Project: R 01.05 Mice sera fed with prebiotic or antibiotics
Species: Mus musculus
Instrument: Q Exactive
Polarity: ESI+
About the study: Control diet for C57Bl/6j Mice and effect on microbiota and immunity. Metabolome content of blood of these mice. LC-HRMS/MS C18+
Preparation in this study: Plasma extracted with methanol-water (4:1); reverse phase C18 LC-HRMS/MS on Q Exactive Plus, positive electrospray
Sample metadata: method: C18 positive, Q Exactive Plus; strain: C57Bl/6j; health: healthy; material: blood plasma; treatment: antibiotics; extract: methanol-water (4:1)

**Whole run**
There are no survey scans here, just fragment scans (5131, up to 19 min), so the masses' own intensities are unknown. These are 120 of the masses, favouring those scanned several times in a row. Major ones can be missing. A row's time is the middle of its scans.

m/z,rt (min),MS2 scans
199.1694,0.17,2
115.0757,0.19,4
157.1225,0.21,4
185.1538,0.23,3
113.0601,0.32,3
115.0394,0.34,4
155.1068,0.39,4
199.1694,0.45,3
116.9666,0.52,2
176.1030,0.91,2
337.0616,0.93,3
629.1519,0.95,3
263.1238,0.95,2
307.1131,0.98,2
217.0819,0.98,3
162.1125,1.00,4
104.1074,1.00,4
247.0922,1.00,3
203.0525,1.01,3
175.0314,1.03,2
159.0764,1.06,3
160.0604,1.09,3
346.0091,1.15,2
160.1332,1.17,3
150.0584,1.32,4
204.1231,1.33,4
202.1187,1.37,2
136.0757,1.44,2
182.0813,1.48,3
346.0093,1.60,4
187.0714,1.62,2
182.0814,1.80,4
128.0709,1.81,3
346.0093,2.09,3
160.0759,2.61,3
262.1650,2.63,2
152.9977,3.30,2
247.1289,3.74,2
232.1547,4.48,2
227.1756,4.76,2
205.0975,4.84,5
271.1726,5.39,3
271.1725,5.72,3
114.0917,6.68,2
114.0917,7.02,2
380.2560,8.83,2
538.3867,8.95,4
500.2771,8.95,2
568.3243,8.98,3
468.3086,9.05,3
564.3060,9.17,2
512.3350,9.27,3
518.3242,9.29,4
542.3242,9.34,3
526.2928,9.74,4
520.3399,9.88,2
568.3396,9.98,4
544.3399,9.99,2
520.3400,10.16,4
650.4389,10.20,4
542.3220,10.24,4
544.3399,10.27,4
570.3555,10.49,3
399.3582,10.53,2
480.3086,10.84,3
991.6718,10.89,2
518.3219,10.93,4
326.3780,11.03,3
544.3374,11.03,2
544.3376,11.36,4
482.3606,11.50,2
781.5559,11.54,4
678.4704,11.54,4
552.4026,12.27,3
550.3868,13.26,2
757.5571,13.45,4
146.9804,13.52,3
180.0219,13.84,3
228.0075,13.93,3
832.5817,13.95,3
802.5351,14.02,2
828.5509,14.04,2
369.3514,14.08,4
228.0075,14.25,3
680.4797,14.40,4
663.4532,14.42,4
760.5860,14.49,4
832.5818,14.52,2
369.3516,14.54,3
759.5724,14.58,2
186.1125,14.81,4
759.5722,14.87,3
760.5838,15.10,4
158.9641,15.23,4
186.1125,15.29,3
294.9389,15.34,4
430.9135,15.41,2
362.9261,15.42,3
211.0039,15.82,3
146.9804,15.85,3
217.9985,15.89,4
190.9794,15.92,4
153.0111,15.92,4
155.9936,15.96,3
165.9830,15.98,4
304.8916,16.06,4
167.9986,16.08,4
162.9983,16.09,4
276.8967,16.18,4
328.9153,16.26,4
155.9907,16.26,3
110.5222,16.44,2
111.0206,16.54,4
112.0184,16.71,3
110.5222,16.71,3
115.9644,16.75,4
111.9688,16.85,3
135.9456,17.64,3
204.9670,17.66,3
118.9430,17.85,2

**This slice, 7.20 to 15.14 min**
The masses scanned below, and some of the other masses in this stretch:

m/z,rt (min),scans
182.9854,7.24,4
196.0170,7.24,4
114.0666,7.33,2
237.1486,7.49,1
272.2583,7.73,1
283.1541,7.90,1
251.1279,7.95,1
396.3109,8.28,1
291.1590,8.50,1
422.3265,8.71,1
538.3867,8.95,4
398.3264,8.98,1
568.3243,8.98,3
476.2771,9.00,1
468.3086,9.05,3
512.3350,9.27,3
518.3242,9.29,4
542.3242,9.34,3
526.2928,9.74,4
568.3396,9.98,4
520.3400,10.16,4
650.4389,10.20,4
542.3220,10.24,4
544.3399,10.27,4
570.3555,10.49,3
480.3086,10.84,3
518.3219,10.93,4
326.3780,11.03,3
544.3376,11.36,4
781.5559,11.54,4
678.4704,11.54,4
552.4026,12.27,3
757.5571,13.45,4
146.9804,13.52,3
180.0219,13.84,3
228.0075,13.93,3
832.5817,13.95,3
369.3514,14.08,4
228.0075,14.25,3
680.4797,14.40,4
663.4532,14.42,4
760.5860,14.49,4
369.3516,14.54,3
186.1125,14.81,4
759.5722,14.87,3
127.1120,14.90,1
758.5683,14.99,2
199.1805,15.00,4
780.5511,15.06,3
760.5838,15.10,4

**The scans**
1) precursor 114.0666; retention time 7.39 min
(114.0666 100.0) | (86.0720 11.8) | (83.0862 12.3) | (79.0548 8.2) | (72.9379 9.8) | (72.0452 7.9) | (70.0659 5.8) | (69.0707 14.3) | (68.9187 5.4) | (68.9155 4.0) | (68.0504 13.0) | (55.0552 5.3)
Ion C4H8N3O+, likely [M+H]+ of C4H7N3O; structure open.

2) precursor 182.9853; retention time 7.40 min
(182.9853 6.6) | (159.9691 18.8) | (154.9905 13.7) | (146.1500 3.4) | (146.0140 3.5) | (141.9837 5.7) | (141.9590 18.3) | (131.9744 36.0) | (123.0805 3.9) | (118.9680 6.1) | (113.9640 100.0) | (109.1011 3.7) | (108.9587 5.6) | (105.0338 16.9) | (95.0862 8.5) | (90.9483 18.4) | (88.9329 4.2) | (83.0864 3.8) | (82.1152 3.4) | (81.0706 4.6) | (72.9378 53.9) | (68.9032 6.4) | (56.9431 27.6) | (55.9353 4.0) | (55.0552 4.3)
Likely inorganic or metal-containing ion. A better scan would help confirm this.

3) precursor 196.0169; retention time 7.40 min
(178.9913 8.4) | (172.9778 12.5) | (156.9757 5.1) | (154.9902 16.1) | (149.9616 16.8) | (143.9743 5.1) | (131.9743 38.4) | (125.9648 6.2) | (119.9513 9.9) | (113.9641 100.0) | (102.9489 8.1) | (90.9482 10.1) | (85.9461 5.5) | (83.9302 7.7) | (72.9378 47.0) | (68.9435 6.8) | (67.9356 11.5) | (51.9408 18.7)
Likely inorganic or metal-containing ion.

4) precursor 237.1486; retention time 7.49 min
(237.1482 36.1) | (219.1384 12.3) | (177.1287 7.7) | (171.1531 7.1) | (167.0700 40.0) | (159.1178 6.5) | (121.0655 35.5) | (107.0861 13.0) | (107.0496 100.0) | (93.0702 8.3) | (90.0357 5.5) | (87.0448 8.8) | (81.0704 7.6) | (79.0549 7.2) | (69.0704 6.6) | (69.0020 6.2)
The ion is C14H21O3+.
Annotated peaks: 69.0704: C5H9+; 79.0549: C6H7+; 81.0704: C6H9+; 87.0448: C4H7O2+; 93.0702: C7H9+; 107.0496: C7H7O+; 107.0861: C8H11+; 121.0655: C8H9O+; 159.1178: C12H15+; 177.1287: C12H17O+; 219.1384: C14H19O2+; 237.1482: C14H21O3+ (precursor)
Candidates for C14H20O3 [M+H]+, with the chance of each: pentyl 3-(4-hydroxyphenyl)propanoate, CCCCCOC(=O)CCc1ccc(O)cc1: 6%; 3-[4-hydroxy-3-(3-methylbutyl)phenyl]propanoic acid, CC(C)CCc1cc(CCC(=O)O)ccc1O: 3%; 2-methylbutyl 3-(4-hydroxyphenyl)propanoate, CCC(C)COC(=O)CCc1ccc(O)cc1: 3%; none of these: 88%

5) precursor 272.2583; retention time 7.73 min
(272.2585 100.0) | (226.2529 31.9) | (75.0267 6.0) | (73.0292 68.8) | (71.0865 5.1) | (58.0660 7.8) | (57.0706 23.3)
The ion is C16H34NO2+.
Annotated peaks: 57.0706: C4H9+; 58.0660: C3H8N+; 71.0865: C5H11+; 73.0292: C3H5O2+; 272.2585: C16H34NO2+ (precursor)

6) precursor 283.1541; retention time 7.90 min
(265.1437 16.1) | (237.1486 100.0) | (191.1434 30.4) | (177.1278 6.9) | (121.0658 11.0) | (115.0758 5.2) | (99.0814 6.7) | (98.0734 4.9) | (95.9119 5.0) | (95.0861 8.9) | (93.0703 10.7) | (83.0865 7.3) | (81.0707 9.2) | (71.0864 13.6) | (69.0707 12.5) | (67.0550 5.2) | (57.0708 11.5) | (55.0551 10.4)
The ion is C15H23O5+.
Annotated peaks: 55.0551: C4H7+; 57.0708: C4H9+; 67.0550: C5H7+; 69.0707: C5H9+; 71.0864: C5H11+; 81.0707: C6H9+; 83.0865: C6H11+; 93.0703: C7H9+; 95.0861: C7H11+; 99.0814: C6H11O+; 115.0758: C6H11O2+; 121.0658: C8H9O+; 177.1278: C12H17O+; 191.1434: C13H19O+; 237.1486: C14H21O3+; 265.1437: C15H21O4+
Candidates for C15H22O5 [M+H]+, with the chance of each: 3-(4-octyl-2,5-dioxofuran-3-yl)propanoic acid, CCCCCCCCC1=C(CCC(=O)O)C(=O)OC1=O: 19%; none of these: 81%

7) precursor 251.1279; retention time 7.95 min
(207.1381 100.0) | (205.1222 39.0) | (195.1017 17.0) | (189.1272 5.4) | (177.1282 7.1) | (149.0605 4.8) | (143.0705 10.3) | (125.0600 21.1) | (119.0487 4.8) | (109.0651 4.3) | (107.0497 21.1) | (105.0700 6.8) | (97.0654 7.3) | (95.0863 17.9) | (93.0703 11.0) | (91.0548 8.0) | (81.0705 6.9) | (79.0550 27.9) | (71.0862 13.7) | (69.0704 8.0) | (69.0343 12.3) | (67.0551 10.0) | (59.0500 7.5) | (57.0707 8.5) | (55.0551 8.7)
The ion is C14H19O4+.
Annotated peaks: 55.0551: C4H7+; 57.0707: C4H9+; 59.0500: C3H7O+; 67.0551: C5H7+; 69.0343: C4H5O+; 69.0704: C5H9+; 71.0862: C5H11+; 79.0550: C6H7+; 81.0705: C6H9+; 91.0548: C7H7+; 93.0703: C7H9+; 95.0863: C7H11+; 97.0654: C6H9O+; 105.0700: C8H9+; 107.0497: C7H7O+; 109.0651: C7H9O+; 119.0487: C8H7O+; 125.0600: C7H9O2+; 143.0705: C7H11O3+; 149.0605: C9H9O2+; 177.1282: C12H17O+; 195.1017: C11H15O3+; 207.1381: C13H19O2+

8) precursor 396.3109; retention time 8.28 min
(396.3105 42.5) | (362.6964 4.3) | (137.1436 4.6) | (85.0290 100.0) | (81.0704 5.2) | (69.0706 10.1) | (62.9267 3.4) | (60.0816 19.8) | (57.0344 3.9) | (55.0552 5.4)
The ion is C23H42NO4+.
Annotated peaks: 55.0552: C4H7+; 60.0816: C3H10N+; 69.0706: C5H9+; 81.0704: C6H9+; 85.0290: C4H5O2+; 396.3105: C23H42NO4+ (precursor)

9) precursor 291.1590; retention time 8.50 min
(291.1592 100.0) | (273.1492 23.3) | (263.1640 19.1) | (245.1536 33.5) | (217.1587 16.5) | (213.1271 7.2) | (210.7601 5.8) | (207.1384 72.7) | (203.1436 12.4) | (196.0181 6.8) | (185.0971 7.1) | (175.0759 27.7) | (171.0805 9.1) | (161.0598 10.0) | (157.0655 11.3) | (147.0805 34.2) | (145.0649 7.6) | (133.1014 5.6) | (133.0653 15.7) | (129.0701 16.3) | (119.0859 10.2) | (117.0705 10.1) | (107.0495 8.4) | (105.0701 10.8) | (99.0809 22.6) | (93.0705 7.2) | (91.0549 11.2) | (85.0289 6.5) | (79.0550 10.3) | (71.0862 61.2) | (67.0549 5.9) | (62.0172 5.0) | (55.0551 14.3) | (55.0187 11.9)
The ion is C17H23O4+.
Annotated peaks: 55.0187: C3H3O+; 55.0551: C4H7+; 67.0549: C5H7+; 71.0862: C5H11+; 79.0550: C6H7+; 85.0289: C4H5O2+; 91.0549: C7H7+; 93.0705: C7H9+; 99.0809: C6H11O+; 105.0701: C8H9+; 107.0495: C7H7O+; 117.0705: C9H9+; 119.0859: C9H11+; 129.0701: C10H9+; 133.0653: C9H9O+; 133.1014: C10H13+; 145.0649: C10H9O+; 147.0805: C10H11O+; 157.0655: C11H9O+; 161.0598: C10H9O2+; 171.0805: C12H11O+; 175.0759: C11H11O2+; 185.0971: C13H13O+; 203.1436: C14H19O+; 207.1384: C13H19O2+; 217.1587: C15H21O+; 273.1492: C17H21O3+; 291.1592: C17H23O4+ (precursor)

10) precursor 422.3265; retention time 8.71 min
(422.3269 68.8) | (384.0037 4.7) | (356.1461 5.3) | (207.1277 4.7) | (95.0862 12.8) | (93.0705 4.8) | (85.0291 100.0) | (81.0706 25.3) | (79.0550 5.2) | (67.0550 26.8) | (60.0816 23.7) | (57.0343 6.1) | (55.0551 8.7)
The ion is C25H44NO4+. Likely class: Fatty Acyls.
Annotated peaks: 55.0551: C4H7+; 57.0343: C3H5O+; 60.0816: C3H10N+; 67.0550: C5H7+; 79.0550: C6H7+; 81.0706: C6H9+; 85.0291: C4H5O2+; 93.0705: C7H9+; 95.0862: C7H11+; 422.3269: C25H44NO4+ (precursor)

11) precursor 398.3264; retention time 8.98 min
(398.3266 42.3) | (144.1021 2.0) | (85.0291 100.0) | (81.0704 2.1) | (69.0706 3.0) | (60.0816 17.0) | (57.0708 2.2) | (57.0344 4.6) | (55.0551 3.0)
Level 3: CAR 16:1 | C23H43NO4 | [M+H]+. Double-bond position and branching are not determined.
Annotated peaks: 57.0344: C3H5O+; 60.0816: C3H10N+; 85.0291: C4H5O2+; 398.3266: C23H44NO4+ (precursor)

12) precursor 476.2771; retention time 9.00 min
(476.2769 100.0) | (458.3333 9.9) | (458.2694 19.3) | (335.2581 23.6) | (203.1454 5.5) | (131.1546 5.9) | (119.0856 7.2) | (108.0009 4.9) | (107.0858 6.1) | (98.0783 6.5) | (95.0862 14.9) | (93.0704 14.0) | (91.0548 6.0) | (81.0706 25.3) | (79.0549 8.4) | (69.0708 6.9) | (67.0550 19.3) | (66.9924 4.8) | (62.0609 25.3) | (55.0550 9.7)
Fragments are those of a lysophosphatidylethanolamine. Mass fits LPE 18:3, C23H42NO7P, as [M+H]+.
Annotated peaks: 55.0550: C4H7+; 62.0609: C2H8NO+; 67.0550: C5H7+; 69.0708: C5H9+; 79.0549: C6H7+; 81.0706: C6H9+; 91.0548: C7H7+; 93.0704: C7H9+; 95.0862: C7H11+; 107.0858: C8H11+; 119.0856: C9H11+; 458.2694: C23H41NO6P+; 476.2769: C23H43NO7P+ (precursor)

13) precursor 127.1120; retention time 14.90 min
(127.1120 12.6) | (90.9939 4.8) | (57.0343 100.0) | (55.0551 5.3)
Ion C8H15O+, likely [M+H]+ of C8H14O; structure open.
Annotated peaks: 55.0551: C4H7+; 57.0343: C3H5O+; 127.1120: C8H15O+ (precursor)
Candidates for C8H14O [M+H]+, with the chance of each: 2-ethyl-2-hexenal, CCCC=C(C=O)CC: 26%; 2-methyl-3-prop-1-ynoxybutane, CC#COC(C)C(C)C: 4%; none of these: 70%

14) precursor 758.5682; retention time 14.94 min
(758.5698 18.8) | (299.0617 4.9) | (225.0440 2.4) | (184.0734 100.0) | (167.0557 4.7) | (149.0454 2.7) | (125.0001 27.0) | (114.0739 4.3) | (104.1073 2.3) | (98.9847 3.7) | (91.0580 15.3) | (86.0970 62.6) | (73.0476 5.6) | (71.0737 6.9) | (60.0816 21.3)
PC 34:2, C42H80NO8P, [M+H]+; phosphatidylcholine by its class-specific fragments. Only the total of carbons and double bonds is known.
Annotated peaks: 60.0816: C3H10N+; 86.0970: C5H12N+; 125.0001: C2H6O4P+; 184.0734: C5H15NO4P+; 758.5698: C42H81NO8P+ (precursor)

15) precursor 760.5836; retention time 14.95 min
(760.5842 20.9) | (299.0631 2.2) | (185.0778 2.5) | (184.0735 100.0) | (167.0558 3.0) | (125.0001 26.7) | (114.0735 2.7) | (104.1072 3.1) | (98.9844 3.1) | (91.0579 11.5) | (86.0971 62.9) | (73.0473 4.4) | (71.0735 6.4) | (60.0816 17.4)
Lipid: PC 34:1 (C42H82NO8P, [M+H]+).
Annotated peaks: 60.0816: C3H10N+; 86.0971: C5H12N+; 125.0001: C2H6O4P+; 184.0735: C5H15NO4P+; 760.5842: C42H83NO8P+ (precursor)

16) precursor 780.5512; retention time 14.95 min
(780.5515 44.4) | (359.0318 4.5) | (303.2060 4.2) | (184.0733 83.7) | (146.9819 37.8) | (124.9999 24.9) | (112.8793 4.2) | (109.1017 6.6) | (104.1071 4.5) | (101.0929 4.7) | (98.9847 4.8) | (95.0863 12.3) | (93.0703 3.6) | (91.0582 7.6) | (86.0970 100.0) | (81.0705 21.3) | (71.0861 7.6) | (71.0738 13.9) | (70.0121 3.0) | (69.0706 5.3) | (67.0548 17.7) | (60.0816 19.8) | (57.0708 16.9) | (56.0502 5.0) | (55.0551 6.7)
[M+Na]+ of PC 34:2, C42H80NO8P. Another ion of the same compound would help confirm this.
Annotated peaks: 55.0551: C4H7+; 56.0502: C3H6N+; 57.0708: C4H9+; 60.0816: C3H10N+; 67.0548: C5H7+; 69.0706: C5H9+; 71.0861: C5H11+; 81.0705: C6H9+; 86.0970: C5H12N+; 95.0863: C7H11+; 104.1071: C5H14NO+; 109.1017: C8H13+; 146.9819: C2H5NaO4P+; 780.5515: C42H80NNaO8P+ (precursor)

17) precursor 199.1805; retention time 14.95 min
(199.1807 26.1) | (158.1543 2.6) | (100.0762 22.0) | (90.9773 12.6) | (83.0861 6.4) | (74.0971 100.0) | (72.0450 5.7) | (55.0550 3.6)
Ion C11H23N2O+, likely [M+H]+ of C11H22N2O; structure open.
Annotated peaks: 72.0450: C3H6NO+; 74.0971: C4H12N+; 83.0861: C6H11+; 100.0762: C5H10NO+; 199.1807: C11H23N2O+ (precursor)
Candidates for C11H22N2O [M+H]+, with the chance of each: 3-cyclohexyl-1,1-diethylurea, CCN(CC)C(=O)NC1CCCCC1: 20%; none of these: 80%

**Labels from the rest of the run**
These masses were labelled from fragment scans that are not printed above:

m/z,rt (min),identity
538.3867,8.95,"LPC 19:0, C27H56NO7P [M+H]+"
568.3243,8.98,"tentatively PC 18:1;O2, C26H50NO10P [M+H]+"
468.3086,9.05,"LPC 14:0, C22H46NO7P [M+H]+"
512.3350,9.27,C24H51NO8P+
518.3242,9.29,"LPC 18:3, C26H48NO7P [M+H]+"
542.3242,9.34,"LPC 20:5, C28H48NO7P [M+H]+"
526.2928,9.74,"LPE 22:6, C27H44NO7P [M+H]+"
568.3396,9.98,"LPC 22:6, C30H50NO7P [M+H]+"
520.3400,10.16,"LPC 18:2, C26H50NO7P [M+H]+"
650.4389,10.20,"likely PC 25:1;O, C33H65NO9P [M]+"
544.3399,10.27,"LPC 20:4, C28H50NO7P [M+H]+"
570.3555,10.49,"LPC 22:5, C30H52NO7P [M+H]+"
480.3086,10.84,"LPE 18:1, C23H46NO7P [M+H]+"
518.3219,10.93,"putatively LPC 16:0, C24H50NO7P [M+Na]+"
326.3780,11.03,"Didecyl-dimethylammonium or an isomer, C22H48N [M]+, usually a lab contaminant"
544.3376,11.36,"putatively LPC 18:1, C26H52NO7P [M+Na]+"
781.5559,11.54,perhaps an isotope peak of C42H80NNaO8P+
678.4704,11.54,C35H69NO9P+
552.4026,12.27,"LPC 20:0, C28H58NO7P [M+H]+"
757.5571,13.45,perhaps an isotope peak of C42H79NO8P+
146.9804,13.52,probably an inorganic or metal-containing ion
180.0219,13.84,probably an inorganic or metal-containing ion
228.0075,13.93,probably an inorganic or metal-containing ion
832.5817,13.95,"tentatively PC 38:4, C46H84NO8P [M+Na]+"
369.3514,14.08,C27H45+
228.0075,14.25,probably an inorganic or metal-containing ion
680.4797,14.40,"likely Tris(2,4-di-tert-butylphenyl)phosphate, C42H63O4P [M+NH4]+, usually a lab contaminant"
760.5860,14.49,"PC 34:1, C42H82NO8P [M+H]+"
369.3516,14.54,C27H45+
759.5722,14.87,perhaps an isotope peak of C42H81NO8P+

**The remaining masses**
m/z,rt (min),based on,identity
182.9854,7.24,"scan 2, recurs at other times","probably an inorganic or metal-containing ion (perhaps background, or a peak's tail)"
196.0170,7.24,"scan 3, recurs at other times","probably an inorganic or metal-containing ion (perhaps background, or a peak's tail)"
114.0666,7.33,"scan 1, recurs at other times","probably C4H7N3O [M+H]+ (perhaps background, or a peak's tail)"
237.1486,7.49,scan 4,C14H21O3+
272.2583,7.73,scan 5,C16H34NO2+
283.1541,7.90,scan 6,C15H23O5+
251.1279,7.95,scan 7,C14H19O4+
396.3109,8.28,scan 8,C23H42NO4+
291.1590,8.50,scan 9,C17H23O4+
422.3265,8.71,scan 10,C25H44NO4+
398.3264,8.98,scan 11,"CAR 16:1, C23H43NO4 [M+H]+"
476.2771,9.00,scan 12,"LPE 18:3, C23H42NO7P [M+H]+"
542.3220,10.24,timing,probably [M+Na]+ of the molecule that gives 520.3400 (LPC 18:2)
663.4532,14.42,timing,"probably [M+H]+ of the molecule that gives 680.4797 (likely Tris(2,4-di-tert-butylphenyl)phosphate), usually a lab contaminant"
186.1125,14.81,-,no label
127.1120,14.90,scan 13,probably C8H14O [M+H]+
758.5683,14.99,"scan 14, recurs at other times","PC 34:2, C42H80NO8P [M+H]+ (perhaps background, or a peak's tail)"
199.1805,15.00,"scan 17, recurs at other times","probably C11H22N2O [M+H]+ (perhaps background, or a peak's tail)"
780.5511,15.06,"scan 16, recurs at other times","likely PC 34:2, C42H80NO8P [M+Na]+ (perhaps background, or a peak's tail)"
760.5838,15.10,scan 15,"PC 34:1, C42H82NO8P [M+H]+"

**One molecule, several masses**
- At 10.16 min, 2 masses probably come from one molecule, LPC 18:2 (C26H50NO7P): 520.3400 [M+H]+ and 542.3220 [M+Na]+.
- At 14.40 min, 2 masses probably come from one molecule, likely Tris(2,4-di-tert-butylphenyl)phosphate (C42H63O4P), usually a lab contaminant: 680.4797 [M+NH4]+ and 663.4532 [M+H]+.